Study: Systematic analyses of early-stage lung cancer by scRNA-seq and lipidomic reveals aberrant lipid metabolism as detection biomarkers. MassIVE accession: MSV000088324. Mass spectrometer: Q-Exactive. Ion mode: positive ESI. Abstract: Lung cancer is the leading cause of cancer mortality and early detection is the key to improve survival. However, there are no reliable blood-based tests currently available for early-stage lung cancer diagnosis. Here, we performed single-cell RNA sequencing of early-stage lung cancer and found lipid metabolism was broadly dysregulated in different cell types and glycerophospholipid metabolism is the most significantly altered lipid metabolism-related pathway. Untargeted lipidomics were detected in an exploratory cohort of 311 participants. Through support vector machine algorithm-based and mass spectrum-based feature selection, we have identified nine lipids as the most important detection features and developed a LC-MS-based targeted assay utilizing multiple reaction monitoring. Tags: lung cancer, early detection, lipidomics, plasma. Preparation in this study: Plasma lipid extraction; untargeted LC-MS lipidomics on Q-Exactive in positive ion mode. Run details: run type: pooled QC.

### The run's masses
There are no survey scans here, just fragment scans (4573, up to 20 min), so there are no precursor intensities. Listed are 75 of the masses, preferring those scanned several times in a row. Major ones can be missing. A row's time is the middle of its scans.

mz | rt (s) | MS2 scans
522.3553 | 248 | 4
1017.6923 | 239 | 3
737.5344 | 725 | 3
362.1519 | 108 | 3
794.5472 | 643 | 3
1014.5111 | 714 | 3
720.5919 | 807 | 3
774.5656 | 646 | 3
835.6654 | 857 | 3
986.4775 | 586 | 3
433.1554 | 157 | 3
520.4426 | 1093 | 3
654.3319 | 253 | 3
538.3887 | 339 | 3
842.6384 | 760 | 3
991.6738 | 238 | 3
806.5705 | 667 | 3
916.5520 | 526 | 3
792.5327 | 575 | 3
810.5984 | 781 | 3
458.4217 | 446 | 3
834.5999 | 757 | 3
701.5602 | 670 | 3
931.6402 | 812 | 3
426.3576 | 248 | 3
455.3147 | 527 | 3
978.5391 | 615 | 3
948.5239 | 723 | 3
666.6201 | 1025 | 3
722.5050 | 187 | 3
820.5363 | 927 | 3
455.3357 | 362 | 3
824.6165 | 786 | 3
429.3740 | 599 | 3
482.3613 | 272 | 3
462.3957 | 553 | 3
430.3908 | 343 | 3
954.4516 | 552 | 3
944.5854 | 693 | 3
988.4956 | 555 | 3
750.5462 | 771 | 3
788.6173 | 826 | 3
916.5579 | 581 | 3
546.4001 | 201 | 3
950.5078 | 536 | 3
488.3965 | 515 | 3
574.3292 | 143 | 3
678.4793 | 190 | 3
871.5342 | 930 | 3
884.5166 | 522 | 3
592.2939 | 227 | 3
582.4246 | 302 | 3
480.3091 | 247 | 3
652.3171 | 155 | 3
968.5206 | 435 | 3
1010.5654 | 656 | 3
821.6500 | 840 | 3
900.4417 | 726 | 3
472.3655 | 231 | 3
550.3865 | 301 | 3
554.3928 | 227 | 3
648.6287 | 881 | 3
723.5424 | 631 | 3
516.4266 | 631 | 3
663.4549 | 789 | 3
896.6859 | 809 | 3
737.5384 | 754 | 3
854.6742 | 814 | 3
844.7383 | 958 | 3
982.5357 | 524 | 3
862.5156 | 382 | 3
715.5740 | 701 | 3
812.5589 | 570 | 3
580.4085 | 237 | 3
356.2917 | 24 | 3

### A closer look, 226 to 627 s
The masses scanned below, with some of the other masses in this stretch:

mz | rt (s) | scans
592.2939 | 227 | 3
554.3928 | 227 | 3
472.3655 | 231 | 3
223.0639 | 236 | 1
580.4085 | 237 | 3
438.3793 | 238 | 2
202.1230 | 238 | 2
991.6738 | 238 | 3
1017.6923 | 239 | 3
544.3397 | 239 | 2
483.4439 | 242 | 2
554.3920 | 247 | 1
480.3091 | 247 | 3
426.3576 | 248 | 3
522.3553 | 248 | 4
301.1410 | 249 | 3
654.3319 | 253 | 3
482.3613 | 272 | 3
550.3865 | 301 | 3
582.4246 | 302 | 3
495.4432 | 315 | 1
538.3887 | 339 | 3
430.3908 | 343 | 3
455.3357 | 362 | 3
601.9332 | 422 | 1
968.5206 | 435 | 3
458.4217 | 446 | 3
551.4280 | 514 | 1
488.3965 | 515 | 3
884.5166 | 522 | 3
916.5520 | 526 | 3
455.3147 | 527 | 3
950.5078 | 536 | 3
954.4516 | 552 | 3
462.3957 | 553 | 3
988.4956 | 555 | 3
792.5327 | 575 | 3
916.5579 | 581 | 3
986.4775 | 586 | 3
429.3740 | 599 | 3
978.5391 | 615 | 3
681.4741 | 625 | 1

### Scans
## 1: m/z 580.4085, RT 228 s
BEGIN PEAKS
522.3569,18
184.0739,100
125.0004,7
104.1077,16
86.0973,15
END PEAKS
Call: Ion formula probably C28H59N3O7P+. Estimated probability 0.74.
Peak assignments:
- 86.0973 = C5H12N+
- 104.1077 = C5H14NO+
- 125.0004 = C2H6O4P+
- 522.3569 = C26H53NO7P+ loss of C2H6N2

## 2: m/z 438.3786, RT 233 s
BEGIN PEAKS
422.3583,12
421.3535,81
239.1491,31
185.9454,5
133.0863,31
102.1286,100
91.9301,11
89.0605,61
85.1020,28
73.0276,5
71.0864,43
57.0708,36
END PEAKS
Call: Ion formula probably C23H52NO6+. Estimated probability 0.77. Likely class: Organooxygen compounds.
Peak assignments:
- 57.0708 = C4H9+
- 71.0864 = C5H11+
- 73.0276 = C3H5O2+
- 85.1020 = C6H13+
- 239.1491 = C10H23O6+ loss of C13H29N
- 421.3535 = C23H49O6+ loss of NH3

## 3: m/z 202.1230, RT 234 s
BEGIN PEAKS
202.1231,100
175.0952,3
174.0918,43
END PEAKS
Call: Tentatively 6-ethoxy-2,4-dimethylquinoline, CCOc1ccc2nc(C)cc(C)c2c1 (C13H15NO, [M+H]+). Estimated probability 0.66.
Peak assignments:
- 174.0918 = C11H12NO+ loss of C2H4
- 202.1231 = C13H16NO+ (precursor)
Structure candidates for C13H15NO [M+H]+, most likely first:
- 6-ethoxy-2,4-dimethylquinoline, CCOc1ccc2nc(C)cc(C)c2c1 (66%)
- other (34%)

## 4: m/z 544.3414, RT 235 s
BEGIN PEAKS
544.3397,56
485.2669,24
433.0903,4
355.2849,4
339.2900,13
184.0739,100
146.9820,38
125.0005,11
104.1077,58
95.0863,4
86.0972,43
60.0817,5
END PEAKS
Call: Ion formula probably C26H52NNaO7P+. Estimated probability 0.81. Likely class: Glycerophospholipids.
Peak assignments:
- 60.0817 = C3H10N+
- 86.0972 = C5H12N+
- 95.0863 = C7H11+
- 104.1077 = C5H14NO+
- 146.9820 = C2H5NaO4P+
- 485.2669 = C23H43NaO7P+ loss of C3H9N
- 544.3397 = C26H52NNaO7P+ (precursor)

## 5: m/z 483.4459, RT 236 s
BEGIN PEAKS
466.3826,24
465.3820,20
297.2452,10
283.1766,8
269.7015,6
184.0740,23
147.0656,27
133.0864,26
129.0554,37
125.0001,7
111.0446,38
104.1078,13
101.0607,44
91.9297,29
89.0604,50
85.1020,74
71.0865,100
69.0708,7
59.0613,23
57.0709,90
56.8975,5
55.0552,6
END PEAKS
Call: Likely formula C30H58O4 ([M+H]+, ion C30H59O4+). Estimated probability 0.76. Likely class: Fatty Acyls.
Peak assignments:
- 55.0552 = C4H7+
- 57.0709 = C4H9+
- 69.0708 = C5H9+
- 71.0865 = C5H11+
- 85.1020 = C6H13+
- 101.0607 = C5H9O2+
- 111.0446 = C6H7O2+
- 129.0554 = C6H9O3+
- 147.0656 = C6H11O4+
- 297.2452 = C18H33O3+ loss of C12H26O
Structure candidates for C30H58O4 [M+H]+, most likely first:
- bis(10-methylundecyl) hexanedioate, CC(C)CCCCCCCCCOC(=O)CCCCC(=O)OCCCCCCCCCC(C)C (7%)
- didodecyl hexanedioate, CCCCCCCCCCCCOC(=O)CCCCC(=O)OCCCCCCCCCCCC (4%)
- other (89%)

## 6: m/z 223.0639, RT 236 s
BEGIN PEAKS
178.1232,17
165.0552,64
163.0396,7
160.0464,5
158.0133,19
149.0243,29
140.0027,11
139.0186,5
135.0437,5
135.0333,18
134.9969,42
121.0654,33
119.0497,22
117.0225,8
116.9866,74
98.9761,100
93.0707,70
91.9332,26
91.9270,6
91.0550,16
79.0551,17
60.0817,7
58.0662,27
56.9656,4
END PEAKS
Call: Low-mass fragments fit 93.0707 C7H9+, 91.0550 C7H7+, 79.0551 C6H7+, 58.0662 C3H8N+.

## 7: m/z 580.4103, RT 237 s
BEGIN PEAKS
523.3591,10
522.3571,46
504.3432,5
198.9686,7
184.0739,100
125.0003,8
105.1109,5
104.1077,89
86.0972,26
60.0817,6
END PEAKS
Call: Ion formula probably C28H59N3O7P+. Estimated probability 0.74. Likely class: Glycerophospholipids.
Peak assignments:
- 60.0817 = C3H10N+
- 86.0972 = C5H12N+
- 104.1077 = C5H14NO+
- 125.0003 = C2H6O4P+
- 522.3571 = C26H53NO7P+ loss of C2H6N2

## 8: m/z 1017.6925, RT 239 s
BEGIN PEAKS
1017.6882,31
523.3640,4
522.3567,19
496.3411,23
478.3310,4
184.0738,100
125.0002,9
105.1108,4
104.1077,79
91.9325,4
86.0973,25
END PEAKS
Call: Low-mass fragments fit 104.1077 C5H14NO+, 86.0973 C5H12N+.

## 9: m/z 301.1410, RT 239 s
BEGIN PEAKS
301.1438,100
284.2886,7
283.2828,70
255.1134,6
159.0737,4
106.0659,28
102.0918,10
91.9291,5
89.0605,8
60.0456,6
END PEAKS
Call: Low-mass fragments fit 106.0659 C7H8N+, 89.0605 C4H9O2+, 60.0456 C2H6NO+.

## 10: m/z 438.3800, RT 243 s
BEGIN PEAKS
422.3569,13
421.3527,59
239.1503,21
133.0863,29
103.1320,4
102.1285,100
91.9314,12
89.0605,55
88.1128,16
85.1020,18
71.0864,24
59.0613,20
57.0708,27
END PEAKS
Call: Ion formula probably C23H52NO6+. Estimated probability 0.76.
Peak assignments:
- 57.0708 = C4H9+
- 71.0864 = C5H11+
- 85.1020 = C6H13+
- 239.1503 = C10H23O6+ loss of C13H29N
- 421.3527 = C23H49O6+ loss of NH3

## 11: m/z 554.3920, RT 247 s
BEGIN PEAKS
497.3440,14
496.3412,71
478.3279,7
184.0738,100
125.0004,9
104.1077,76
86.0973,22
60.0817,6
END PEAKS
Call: Likely formula C26H53N2O7P ([M+NH4]+, ion C26H57N3O7P+). Estimated probability 0.72.
Peak assignments:
- 60.0817 = C3H10N+
- 86.0973 = C5H12N+
- 104.1077 = C5H14NO+
- 125.0004 = C2H6O4P+
- 496.3412 = C24H51NO7P+ loss of C2H6N2

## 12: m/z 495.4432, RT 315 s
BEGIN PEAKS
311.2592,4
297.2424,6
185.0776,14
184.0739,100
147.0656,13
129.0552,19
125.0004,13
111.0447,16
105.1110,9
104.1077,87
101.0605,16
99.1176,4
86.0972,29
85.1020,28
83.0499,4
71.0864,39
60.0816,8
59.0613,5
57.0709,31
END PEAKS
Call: Low-mass fragments fit 104.1077 C5H14NO+, 86.0972 C5H12N+, 85.1020 C6H13+, 71.0864 C5H11+, 60.0816 C3H10N+, 59.0613 C2H7N2+, 57.0709 C4H9+.

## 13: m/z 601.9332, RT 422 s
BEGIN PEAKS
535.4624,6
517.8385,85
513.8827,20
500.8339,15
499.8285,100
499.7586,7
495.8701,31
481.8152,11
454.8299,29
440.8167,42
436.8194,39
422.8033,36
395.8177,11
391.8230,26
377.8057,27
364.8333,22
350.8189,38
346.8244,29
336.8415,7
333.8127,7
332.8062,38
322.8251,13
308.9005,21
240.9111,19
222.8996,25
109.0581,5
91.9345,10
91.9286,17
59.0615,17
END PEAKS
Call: Likely inorganic or metal-containing ion. Estimated probability 0.80.

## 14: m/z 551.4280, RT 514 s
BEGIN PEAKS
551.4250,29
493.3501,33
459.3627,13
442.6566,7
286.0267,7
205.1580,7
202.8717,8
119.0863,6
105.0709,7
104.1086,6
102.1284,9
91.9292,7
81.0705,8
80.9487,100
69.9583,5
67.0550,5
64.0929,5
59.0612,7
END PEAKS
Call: Ion formula probably C40H55O+. Much of the strong signal is not assigned to this ion.

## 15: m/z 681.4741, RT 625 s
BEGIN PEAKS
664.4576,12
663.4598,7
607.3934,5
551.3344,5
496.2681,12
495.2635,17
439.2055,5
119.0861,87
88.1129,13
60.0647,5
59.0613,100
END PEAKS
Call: Ion formula probably C42H65O7+. Another ion of the same compound would help confirm this. Much of the strong signal is not assigned to this ion.

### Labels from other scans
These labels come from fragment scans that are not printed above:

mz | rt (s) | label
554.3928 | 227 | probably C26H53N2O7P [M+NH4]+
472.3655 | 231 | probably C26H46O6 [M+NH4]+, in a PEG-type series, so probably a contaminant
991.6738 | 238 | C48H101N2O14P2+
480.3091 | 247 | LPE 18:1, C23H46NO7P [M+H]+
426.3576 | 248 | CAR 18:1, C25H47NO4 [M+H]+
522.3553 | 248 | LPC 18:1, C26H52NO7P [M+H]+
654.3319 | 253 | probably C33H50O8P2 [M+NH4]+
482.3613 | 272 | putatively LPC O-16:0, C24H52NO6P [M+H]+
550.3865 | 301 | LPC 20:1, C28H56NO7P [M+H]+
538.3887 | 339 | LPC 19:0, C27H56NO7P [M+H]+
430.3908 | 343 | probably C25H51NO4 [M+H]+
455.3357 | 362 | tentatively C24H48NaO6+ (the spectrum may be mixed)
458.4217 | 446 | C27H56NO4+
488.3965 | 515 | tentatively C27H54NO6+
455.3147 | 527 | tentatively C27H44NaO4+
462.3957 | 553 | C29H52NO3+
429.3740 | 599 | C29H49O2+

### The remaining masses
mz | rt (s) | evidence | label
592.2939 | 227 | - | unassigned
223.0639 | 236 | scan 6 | unassigned
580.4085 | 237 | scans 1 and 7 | tentatively C28H59N3O7P+
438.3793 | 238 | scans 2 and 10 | tentatively C23H52NO6+
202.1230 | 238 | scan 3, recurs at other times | tentatively 6-ethoxy-2,4-dimethylquinoline, C13H15NO [M+H]+ (perhaps background, or a peak's tail)
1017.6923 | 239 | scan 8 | unassigned
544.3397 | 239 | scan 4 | tentatively C26H52NNaO7P+
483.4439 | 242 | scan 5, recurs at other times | probably C30H58O4 [M+H]+ (perhaps background, or a peak's tail)
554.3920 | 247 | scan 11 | probably C26H53N2O7P [M+NH4]+
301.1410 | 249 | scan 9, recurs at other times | unassigned (perhaps background, or a peak's tail)
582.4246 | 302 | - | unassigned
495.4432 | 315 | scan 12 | unassigned
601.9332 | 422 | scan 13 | probably an inorganic or metal-containing ion
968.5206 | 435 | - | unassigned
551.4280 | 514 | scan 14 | tentatively C40H55O+ (the spectrum may be mixed)
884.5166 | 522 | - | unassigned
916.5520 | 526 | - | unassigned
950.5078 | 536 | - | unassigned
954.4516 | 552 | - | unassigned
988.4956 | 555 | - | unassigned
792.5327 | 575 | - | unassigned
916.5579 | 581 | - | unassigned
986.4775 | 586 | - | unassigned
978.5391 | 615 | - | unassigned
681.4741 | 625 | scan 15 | tentatively C42H65O7+ (the spectrum may be mixed)